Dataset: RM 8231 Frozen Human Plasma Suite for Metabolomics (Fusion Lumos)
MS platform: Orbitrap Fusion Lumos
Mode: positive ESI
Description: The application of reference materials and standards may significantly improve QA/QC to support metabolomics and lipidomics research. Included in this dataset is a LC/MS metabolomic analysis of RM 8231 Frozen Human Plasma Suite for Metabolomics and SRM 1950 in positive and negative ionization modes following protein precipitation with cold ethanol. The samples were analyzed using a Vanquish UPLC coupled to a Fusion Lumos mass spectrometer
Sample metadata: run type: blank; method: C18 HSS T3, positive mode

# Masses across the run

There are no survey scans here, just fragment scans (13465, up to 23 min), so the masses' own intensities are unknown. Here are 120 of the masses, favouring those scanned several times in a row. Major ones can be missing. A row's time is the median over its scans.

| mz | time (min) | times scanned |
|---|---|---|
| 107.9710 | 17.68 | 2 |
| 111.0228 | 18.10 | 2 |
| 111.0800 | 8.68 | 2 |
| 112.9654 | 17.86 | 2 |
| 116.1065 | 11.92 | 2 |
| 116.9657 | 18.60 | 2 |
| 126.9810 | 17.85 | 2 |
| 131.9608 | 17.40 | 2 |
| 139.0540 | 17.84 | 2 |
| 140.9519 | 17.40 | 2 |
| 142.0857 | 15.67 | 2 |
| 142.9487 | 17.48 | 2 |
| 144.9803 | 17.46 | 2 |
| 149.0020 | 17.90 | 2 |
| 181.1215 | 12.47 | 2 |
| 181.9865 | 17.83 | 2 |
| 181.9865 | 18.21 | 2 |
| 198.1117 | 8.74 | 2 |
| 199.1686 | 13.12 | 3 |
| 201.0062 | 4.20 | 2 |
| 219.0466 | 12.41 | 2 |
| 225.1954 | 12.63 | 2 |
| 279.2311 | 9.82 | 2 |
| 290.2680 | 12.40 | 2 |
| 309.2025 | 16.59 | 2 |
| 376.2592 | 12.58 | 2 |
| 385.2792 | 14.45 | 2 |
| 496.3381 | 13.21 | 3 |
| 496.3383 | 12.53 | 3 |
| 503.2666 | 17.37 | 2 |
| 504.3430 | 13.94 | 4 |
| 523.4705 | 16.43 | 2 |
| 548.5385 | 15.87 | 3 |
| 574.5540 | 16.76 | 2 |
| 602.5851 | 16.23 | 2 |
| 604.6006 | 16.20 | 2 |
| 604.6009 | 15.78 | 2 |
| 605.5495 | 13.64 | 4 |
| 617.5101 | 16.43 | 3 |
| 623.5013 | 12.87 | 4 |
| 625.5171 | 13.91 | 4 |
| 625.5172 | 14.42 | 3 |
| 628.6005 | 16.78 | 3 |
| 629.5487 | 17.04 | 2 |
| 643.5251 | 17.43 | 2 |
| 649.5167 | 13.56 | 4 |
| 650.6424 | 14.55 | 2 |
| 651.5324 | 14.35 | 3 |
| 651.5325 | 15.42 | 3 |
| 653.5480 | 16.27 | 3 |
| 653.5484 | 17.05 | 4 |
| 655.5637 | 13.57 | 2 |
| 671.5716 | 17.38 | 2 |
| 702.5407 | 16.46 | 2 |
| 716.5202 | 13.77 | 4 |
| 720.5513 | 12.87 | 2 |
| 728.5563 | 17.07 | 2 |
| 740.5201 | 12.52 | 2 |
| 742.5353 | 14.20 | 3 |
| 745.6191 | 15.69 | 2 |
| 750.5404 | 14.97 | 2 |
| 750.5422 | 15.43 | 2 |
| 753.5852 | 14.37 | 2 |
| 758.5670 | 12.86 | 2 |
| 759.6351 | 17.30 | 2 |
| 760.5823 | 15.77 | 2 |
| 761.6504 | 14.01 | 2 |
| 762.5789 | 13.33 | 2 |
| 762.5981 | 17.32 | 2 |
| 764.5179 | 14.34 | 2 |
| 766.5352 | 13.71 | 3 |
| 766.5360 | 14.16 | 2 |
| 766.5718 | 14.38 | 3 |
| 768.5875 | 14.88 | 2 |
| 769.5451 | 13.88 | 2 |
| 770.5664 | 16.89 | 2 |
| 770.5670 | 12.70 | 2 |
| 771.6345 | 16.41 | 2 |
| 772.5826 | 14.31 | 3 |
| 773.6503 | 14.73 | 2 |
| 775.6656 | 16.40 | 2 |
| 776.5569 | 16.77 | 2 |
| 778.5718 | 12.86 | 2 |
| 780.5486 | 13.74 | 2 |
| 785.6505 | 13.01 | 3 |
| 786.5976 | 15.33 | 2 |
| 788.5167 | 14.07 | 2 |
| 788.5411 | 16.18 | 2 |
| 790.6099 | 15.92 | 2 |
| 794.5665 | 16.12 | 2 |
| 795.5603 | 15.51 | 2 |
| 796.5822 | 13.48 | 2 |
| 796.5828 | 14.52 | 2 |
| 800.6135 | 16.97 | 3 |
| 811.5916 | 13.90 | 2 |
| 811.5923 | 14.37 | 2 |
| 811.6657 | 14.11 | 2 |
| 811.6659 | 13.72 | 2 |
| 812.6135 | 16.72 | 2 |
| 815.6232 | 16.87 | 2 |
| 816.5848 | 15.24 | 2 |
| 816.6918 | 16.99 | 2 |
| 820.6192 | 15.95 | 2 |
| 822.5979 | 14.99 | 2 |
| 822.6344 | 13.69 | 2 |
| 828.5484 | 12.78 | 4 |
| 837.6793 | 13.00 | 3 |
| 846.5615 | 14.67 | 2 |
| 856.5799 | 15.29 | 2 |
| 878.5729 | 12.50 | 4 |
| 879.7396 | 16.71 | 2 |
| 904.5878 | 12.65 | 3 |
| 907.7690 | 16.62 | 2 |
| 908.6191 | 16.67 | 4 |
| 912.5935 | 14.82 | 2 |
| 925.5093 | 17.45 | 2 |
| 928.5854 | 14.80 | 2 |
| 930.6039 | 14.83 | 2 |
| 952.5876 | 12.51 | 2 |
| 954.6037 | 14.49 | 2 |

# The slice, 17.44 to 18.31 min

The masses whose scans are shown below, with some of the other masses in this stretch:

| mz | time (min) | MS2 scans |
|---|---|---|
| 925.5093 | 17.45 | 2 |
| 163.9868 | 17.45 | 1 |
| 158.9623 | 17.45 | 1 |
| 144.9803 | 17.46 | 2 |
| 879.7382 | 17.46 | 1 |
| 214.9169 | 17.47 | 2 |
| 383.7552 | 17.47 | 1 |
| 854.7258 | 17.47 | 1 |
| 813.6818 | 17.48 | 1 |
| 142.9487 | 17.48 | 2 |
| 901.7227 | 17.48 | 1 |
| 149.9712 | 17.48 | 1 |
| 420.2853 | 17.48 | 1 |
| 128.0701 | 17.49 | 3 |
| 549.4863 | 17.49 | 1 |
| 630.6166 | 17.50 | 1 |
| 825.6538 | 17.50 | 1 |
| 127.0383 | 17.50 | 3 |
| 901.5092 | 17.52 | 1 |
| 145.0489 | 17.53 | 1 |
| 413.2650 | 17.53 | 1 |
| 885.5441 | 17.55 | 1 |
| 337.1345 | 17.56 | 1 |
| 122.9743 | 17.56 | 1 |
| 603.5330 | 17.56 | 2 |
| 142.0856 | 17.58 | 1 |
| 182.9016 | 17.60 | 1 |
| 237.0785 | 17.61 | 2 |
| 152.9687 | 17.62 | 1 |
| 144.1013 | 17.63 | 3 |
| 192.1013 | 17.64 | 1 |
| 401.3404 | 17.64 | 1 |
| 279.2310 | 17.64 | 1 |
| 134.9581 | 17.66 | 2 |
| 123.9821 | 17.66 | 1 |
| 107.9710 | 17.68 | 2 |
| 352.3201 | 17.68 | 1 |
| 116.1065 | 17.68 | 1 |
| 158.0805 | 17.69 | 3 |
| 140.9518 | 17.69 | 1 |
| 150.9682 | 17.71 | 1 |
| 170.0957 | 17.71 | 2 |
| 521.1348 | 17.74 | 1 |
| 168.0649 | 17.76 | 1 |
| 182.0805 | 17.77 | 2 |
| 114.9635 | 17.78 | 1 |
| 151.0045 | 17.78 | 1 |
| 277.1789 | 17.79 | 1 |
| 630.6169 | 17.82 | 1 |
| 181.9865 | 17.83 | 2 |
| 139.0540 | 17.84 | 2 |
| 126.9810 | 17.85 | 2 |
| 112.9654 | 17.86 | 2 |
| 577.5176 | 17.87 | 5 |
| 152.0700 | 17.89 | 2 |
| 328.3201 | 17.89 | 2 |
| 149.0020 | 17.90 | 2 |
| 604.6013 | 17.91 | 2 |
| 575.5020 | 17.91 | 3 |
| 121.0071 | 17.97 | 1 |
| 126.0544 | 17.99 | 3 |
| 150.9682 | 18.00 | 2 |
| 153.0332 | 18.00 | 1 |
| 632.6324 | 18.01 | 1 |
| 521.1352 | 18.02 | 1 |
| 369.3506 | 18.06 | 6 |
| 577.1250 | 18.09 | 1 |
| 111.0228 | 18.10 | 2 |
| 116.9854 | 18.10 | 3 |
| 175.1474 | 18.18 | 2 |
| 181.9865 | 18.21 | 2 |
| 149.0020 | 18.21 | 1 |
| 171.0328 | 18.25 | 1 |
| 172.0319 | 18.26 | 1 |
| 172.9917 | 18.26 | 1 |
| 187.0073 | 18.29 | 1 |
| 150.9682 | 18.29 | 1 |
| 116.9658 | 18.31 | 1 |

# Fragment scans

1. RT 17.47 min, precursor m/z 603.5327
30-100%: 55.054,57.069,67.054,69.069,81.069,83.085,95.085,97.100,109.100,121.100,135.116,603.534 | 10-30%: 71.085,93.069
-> Ion formula C39H71O4+; adduct and structure open.
Assigned peaks: m/z 55.054 C4H7+; m/z 57.069 C4H9+; m/z 67.054 C5H7+; m/z 69.069 C5H9+; m/z 71.085 C5H11+; m/z 81.069 C6H9+; m/z 83.085 C6H11+; m/z 93.069 C7H9+; m/z 95.085 C7H11+; m/z 97.100 C7H13+; m/z 109.100 C8H13+; m/z 121.100 C9H13+; m/z 135.116 C10H15+; m/z 603.534 precursor

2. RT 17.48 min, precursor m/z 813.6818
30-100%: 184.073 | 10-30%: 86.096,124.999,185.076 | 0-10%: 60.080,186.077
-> sphingomyelin; SM 42:2;O2; C47H93N2O6P; [M+H]+.
Assigned peaks: m/z 86.096 C5H12N+; m/z 124.999 C2H6O4P+; m/z 184.073 C5H15NO4P+

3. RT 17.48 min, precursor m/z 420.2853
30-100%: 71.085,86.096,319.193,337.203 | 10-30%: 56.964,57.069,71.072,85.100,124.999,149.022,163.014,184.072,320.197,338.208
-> Low-mass fragments fit 86.096 C5H12N+, 85.100 C6H13+, 71.085 C5H11+, 57.069 C4H9+.

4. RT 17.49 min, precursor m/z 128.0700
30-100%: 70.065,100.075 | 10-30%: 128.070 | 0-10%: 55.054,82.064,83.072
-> Ion formula C6H10NO2+; adduct and structure open.
Assigned peaks: m/z 70.065 C4H8N+; m/z 82.064 C5H8N+; m/z 100.075 C5H10NO+; m/z 128.070 precursor

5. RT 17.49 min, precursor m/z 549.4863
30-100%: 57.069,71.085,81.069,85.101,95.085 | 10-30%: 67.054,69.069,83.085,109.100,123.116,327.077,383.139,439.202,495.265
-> Ion formula C35H65O4+; adduct and structure open.
Assigned peaks: m/z 57.069 C4H9+; m/z 67.054 C5H7+; m/z 69.069 C5H9+; m/z 71.085 C5H11+; m/z 81.069 C6H9+; m/z 83.085 C6H11+; m/z 85.101 C6H13+; m/z 95.085 C7H11+; m/z 109.100 C8H13+; m/z 123.116 C9H15+

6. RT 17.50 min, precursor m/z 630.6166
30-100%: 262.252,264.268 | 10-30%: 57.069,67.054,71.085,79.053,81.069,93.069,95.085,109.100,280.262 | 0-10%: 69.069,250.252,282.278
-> ceramide; Cer 42:2;O2; C42H81NO3; [M+H-H2O]+. Sum composition; the individual chains are not resolved.
Assigned peaks: m/z 57.069 C4H9+; m/z 67.054 C5H7+; m/z 69.069 C5H9+; m/z 71.085 C5H11+; m/z 79.053 C6H7+; m/z 81.069 C6H9+; m/z 93.069 C7H9+; m/z 95.085 C7H11+; m/z 109.100 C8H13+; m/z 250.252 C17H32N+; m/z 262.252 C18H32N+; m/z 264.268 C18H34N+; m/z 280.262 C18H34NO+

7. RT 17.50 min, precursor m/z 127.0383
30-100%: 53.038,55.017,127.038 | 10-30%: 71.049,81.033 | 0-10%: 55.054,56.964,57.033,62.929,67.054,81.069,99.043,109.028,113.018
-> Ion formula C6H7O3+; adduct and structure open.
Assigned peaks: m/z 53.038 C4H5+; m/z 55.017 C3H3O+; m/z 55.054 C4H7+; m/z 57.033 C3H5O+; m/z 71.049 C4H7O+; m/z 81.033 C5H5O+; m/z 99.043 C5H7O2+; m/z 109.028 C6H5O2+; m/z 127.038 precursor

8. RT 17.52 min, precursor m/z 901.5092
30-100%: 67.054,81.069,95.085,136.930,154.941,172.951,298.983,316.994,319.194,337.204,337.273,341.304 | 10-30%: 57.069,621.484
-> Low-mass fragments fit 95.085 C7H11+, 81.069 C6H9+, 67.054 C5H7+, 57.069 C4H9+.

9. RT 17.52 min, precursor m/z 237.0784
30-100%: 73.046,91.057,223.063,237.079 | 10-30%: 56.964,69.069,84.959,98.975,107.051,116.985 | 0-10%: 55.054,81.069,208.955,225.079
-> Reads as siloxane background ion.

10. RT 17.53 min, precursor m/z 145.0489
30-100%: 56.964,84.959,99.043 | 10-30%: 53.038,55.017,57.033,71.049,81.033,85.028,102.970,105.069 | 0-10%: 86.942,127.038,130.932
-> Ion formula C6H9O4+; adduct and structure open. Much of the strong signal is not assigned to this ion.

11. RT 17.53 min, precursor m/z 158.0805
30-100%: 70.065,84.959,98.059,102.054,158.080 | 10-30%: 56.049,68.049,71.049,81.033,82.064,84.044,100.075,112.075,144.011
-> Ion formula C7H12NO3+; adduct and structure open.
Assigned peaks: m/z 56.049 C3H6N+; m/z 68.049 C4H6N+; m/z 70.065 C4H8N+; m/z 71.049 C4H7O+; m/z 81.033 C5H5O+; m/z 82.064 C5H8N+; m/z 84.044 C4H6NO+; m/z 98.059 C5H8NO+; m/z 100.075 C5H10NO+; m/z 102.054 C4H8NO2+; m/z 112.075 C6H10NO+; m/z 158.080 precursor

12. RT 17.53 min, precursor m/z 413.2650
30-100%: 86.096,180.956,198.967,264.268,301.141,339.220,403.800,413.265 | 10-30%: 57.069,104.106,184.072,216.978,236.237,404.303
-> Low-mass fragments fit 104.106 C5H14NO+, 86.096 C5H12N+, 57.069 C4H9+. Often a marker: 104.106 (choline); isomers are possible.

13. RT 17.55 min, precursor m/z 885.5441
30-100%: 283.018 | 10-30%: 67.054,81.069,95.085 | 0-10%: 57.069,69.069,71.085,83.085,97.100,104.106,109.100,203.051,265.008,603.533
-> Ion formula C45H83NaO13P+; adduct and structure open.

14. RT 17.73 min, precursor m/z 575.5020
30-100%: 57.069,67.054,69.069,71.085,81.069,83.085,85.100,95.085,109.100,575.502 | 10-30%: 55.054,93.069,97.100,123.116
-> Ion C37H67O4+, likely [M+H-H2O]+ of C37H68O5; structure open. Class: Glycerolipids.
Assigned peaks: m/z 55.054 C4H7+; m/z 57.069 C4H9+; m/z 67.054 C5H7+; m/z 69.069 C5H9+; m/z 71.085 C5H11+; m/z 81.069 C6H9+; m/z 83.085 C6H11+; m/z 85.100 C6H13+; m/z 93.069 C7H9+; m/z 95.085 C7H11+; m/z 97.100 C7H13+; m/z 109.100 C8H13+; m/z 123.116 C9H15+; m/z 575.502 precursor

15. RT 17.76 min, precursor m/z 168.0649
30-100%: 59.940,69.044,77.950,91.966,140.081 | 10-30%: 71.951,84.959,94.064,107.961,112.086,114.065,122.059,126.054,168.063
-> Ion formula C8H10NO3+; adduct and structure open. Another ion of the same compound would help confirm this. Much of the strong signal is not assigned to this ion.

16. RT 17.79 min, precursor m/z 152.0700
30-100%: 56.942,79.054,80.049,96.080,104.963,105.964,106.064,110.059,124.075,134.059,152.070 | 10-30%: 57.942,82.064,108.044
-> Ion formula C8H10NO2+; adduct and structure open.
Assigned peaks: m/z 79.054 C6H7+; m/z 80.049 C5H6N+; m/z 82.064 C5H8N+; m/z 96.080 C6H10N+; m/z 106.064 C7H8N+; m/z 108.044 C6H6NO+; m/z 110.059 C6H8NO+; m/z 124.075 C7H10NO+; m/z 134.059 C8H8NO+; m/z 152.070 precursor

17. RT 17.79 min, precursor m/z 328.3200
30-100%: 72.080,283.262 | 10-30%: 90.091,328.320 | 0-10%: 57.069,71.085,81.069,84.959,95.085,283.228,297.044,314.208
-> Ion C20H42NO2+, likely [M+H]+ of C20H41NO2; structure open.
Assigned peaks: m/z 57.069 C4H9+; m/z 71.085 C5H11+; m/z 72.080 C4H10N+; m/z 90.091 C4H12NO+; m/z 328.320 precursor
Structure candidates for C20H41NO2 [M+H]+, most likely first: 2-(dimethylamino)ethyl hexadecanoate, CCCCCCCCCCCCCCCC(=O)OCCN(C)C: 0.16; 1-(dimethylamino)ethyl hexadecanoate, CCCCCCCCCCCCCCCC(=O)OC(C)N(C)C: 0.09; something else: 0.75

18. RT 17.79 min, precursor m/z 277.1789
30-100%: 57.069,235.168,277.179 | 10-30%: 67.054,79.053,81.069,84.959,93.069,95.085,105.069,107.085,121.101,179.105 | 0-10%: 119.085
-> Ion formula C17H25O3+; adduct and structure open.
Assigned peaks: m/z 57.069 C4H9+; m/z 67.054 C5H7+; m/z 79.053 C6H7+; m/z 81.069 C6H9+; m/z 93.069 C7H9+; m/z 95.085 C7H11+; m/z 105.069 C8H9+; m/z 107.085 C8H11+; m/z 119.085 C9H11+; m/z 121.101 C9H13+; m/z 179.105 C11H15O2+; m/z 235.168 C15H23O2+; m/z 277.179 precursor

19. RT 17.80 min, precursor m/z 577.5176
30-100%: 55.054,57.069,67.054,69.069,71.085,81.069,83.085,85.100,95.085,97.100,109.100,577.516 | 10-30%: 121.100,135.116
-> Best ion formula, uncertain: C37H69O4+.
Assigned peaks: m/z 55.054 C4H7+; m/z 57.069 C4H9+; m/z 67.054 C5H7+; m/z 69.069 C5H9+; m/z 71.085 C5H11+; m/z 81.069 C6H9+; m/z 83.085 C6H11+; m/z 85.100 C6H13+; m/z 95.085 C7H11+; m/z 97.100 C7H13+; m/z 109.100 C8H13+; m/z 121.100 C9H13+; m/z 135.116 C10H15+; m/z 577.516 precursor

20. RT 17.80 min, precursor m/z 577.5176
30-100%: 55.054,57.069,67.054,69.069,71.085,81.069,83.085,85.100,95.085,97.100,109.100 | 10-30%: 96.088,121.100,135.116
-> Best ion formula, uncertain: C37H69O4+.
Assigned peaks: m/z 55.054 C4H7+; m/z 57.069 C4H9+; m/z 67.054 C5H7+; m/z 69.069 C5H9+; m/z 71.085 C5H11+; m/z 81.069 C6H9+; m/z 83.085 C6H11+; m/z 85.100 C6H13+; m/z 95.085 C7H11+; m/z 97.100 C7H13+; m/z 109.100 C8H13+; m/z 121.100 C9H13+; m/z 135.116 C10H15+

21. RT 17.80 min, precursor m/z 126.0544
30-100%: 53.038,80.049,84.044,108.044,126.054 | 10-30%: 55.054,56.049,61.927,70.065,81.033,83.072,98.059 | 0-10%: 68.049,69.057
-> Ion formula C6H8NO2+; adduct and structure open.
Assigned peaks: m/z 53.038 C4H5+; m/z 55.054 C4H7+; m/z 56.049 C3H6N+; m/z 68.049 C4H6N+; m/z 70.065 C4H8N+; m/z 80.049 C5H6N+; m/z 81.033 C5H5O+; m/z 84.044 C4H6NO+; m/z 98.059 C5H8NO+; m/z 108.044 C6H6NO+; m/z 126.054 precursor

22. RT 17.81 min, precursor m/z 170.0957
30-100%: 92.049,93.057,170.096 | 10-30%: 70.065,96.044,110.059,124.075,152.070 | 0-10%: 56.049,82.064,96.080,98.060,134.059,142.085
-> Ion formula C12H12N+; adduct and structure open.
Assigned peaks: m/z 56.049 C3H6N+; m/z 70.065 C4H8N+; m/z 82.064 C5H8N+; m/z 92.049 C6H6N+; m/z 93.057 C6H7N+•; m/z 170.096 precursor

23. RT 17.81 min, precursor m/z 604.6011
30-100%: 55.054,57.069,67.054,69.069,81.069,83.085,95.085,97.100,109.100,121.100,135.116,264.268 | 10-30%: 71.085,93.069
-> Fragments are those of a ceramide. Mass fits Cer 18:1;O2/22:0, C40H79NO3, as [M+H-H2O]+.
Assigned peaks: m/z 55.054 C4H7+; m/z 57.069 C4H9+; m/z 67.054 C5H7+; m/z 69.069 C5H9+; m/z 71.085 C5H11+; m/z 81.069 C6H9+; m/z 83.085 C6H11+; m/z 93.069 C7H9+; m/z 95.085 C7H11+; m/z 97.100 C7H13+; m/z 109.100 C8H13+; m/z 121.100 C9H13+; m/z 135.116 C10H15+; m/z 264.268 C18H34N+

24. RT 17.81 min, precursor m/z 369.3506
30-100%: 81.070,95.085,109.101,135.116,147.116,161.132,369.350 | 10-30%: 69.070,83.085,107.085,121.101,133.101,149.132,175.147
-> Ion formula C27H45+; adduct and structure open. Class: Steroids and steroid derivatives.
Assigned peaks: m/z 69.070 C5H9+; m/z 81.070 C6H9+; m/z 83.085 C6H11+; m/z 95.085 C7H11+; m/z 107.085 C8H11+; m/z 109.101 C8H13+; m/z 121.101 C9H13+; m/z 133.101 C10H13+; m/z 135.116 C10H15+; m/z 147.116 C11H15+; m/z 149.132 C11H17+; m/z 161.132 C12H17+; m/z 175.147 C13H19+; m/z 369.350 precursor

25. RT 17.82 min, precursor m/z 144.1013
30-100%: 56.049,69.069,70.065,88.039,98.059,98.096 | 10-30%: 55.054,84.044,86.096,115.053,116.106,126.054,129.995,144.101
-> Ion formula C7H14NO2+; adduct and structure open.
Assigned peaks: m/z 55.054 C4H7+; m/z 56.049 C3H6N+; m/z 69.069 C5H9+; m/z 70.065 C4H8N+; m/z 84.044 C4H6NO+; m/z 86.096 C5H12N+; m/z 88.039 C3H6NO2+; m/z 98.059 C5H8NO+; m/z 98.096 C6H12N+; m/z 116.106 C6H14NO+; m/z 144.101 precursor

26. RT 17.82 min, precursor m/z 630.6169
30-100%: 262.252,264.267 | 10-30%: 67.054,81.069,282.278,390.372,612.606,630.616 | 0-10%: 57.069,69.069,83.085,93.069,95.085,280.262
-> Cer 42:2;O2, C42H81NO3, [M+H-H2O]+; ceramide by its class-specific fragments. Sum composition; the individual chains are not resolved.
Assigned peaks: m/z 57.069 C4H9+; m/z 67.054 C5H7+; m/z 69.069 C5H9+; m/z 81.069 C6H9+; m/z 83.085 C6H11+; m/z 93.069 C7H9+; m/z 95.085 C7H11+; m/z 262.252 C18H32N+; m/z 264.267 C18H34N+; m/z 280.262 C18H34NO+; m/z 282.278 C18H36NO+; m/z 630.616 precursor

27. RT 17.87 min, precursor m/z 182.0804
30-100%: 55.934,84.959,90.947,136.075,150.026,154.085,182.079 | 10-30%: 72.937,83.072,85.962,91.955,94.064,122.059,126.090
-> Best ion formula, uncertain: C9H12NO3+. The call may need more than this one scan. Much of the strong signal is not assigned to this ion.

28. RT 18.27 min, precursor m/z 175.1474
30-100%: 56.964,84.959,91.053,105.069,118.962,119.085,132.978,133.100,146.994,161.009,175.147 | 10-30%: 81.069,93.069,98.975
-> Ion formula C13H19+; adduct and structure open. Much of the strong signal is not assigned to this ion.

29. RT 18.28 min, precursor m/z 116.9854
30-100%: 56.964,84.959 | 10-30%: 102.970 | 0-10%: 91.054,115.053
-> Reads as inorganic or metal-containing ion.

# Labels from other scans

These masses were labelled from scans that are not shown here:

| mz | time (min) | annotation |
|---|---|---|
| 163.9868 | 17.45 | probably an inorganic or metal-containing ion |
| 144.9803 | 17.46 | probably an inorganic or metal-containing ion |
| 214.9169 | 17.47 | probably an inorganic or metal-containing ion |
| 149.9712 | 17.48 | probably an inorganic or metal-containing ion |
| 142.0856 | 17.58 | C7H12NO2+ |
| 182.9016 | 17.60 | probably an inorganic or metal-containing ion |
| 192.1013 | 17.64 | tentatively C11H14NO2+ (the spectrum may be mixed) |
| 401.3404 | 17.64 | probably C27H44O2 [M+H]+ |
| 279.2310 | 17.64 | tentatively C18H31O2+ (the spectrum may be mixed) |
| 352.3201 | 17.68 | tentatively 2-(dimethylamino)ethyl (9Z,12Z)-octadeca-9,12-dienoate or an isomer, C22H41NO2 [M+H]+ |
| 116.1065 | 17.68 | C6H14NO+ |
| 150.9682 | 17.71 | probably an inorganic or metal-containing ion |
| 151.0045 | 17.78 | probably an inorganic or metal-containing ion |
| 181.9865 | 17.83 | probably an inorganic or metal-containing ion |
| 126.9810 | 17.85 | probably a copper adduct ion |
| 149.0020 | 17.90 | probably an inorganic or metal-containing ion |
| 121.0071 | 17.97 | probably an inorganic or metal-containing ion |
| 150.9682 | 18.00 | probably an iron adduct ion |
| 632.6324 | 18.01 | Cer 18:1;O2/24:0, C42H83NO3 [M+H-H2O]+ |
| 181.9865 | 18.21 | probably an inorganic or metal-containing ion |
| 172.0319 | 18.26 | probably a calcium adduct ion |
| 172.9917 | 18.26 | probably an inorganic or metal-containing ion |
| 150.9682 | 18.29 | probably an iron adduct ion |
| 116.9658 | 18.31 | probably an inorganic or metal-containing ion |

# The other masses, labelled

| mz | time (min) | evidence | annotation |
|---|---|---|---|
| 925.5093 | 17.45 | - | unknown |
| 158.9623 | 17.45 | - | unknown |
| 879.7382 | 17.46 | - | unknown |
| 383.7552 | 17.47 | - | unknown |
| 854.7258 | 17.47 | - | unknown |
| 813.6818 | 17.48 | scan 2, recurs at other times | SM 42:2;O2, C47H93N2O6P [M+H]+ (perhaps background, or a peak's tail) |
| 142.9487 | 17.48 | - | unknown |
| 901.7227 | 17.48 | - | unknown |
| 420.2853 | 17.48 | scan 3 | unknown |
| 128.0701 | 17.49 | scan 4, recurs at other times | C6H10NO2+ (perhaps background, or a peak's tail) |
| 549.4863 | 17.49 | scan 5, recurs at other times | C35H65O4+ (perhaps background, or a peak's tail) |
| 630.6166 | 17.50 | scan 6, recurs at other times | Cer 42:2;O2, C42H81NO3 [M+H-H2O]+ (perhaps background, or a peak's tail) |
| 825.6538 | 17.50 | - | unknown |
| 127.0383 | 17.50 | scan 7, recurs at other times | C6H7O3+ (perhaps background, or a peak's tail) |
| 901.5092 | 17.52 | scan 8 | unknown |
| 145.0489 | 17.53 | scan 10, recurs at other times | probably C6H9O4+ (the spectrum may be mixed) (perhaps background, or a peak's tail) |
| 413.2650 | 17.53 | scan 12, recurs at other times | unknown (perhaps background, or a peak's tail) |
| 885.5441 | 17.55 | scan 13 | probably C45H83NaO13P+ |
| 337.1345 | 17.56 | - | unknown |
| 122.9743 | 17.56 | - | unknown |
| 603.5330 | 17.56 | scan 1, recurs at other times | C39H71O4+ (perhaps background, or a peak's tail) |
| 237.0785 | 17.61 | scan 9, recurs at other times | probably a siloxane background ion (perhaps background, or a peak's tail) |
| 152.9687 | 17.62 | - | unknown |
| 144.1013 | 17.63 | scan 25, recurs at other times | C7H14NO2+ (perhaps background, or a peak's tail) |
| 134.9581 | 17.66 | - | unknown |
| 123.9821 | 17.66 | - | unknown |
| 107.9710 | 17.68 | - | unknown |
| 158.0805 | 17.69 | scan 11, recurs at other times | C7H12NO3+ (perhaps background, or a peak's tail) |
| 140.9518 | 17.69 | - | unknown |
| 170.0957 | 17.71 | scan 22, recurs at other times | C12H12N+ (perhaps background, or a peak's tail) |
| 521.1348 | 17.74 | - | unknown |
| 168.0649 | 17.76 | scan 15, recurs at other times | probably C8H10NO3+ (the spectrum may be mixed) (perhaps background, or a peak's tail) |
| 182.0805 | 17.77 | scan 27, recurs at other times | tentatively C9H12NO3+ (the spectrum may be mixed) (perhaps background, or a peak's tail) |
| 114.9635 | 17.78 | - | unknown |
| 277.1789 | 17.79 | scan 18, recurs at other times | C17H25O3+ (perhaps background, or a peak's tail) |
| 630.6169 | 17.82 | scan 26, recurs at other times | Cer 42:2;O2, C42H81NO3 [M+H-H2O]+ (perhaps background, or a peak's tail) |
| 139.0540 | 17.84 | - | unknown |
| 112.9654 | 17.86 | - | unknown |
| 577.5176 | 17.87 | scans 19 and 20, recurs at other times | tentatively C37H69O4+ (perhaps background, or a peak's tail) |
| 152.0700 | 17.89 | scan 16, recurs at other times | C8H10NO2+ (perhaps background, or a peak's tail) |
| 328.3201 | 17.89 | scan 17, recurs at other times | probably C20H41NO2 [M+H]+ (perhaps background, or a peak's tail) |
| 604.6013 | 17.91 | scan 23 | Cer 18:1;O2/22:0, C40H79NO3 [M+H-H2O]+ |
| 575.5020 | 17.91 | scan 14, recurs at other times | probably C37H68O5 [M+H-H2O]+ (perhaps background, or a peak's tail) |
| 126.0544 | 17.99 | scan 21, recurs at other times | C6H8NO2+ (perhaps background, or a peak's tail) |
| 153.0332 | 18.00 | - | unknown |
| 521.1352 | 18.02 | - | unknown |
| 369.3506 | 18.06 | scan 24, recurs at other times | C27H45+ (perhaps background, or a peak's tail) |
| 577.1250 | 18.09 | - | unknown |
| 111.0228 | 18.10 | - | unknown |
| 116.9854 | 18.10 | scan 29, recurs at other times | probably an inorganic or metal-containing ion (perhaps background, or a peak's tail) |
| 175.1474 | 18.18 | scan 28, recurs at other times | probably C13H19+ (the spectrum may be mixed) (perhaps background, or a peak's tail) |
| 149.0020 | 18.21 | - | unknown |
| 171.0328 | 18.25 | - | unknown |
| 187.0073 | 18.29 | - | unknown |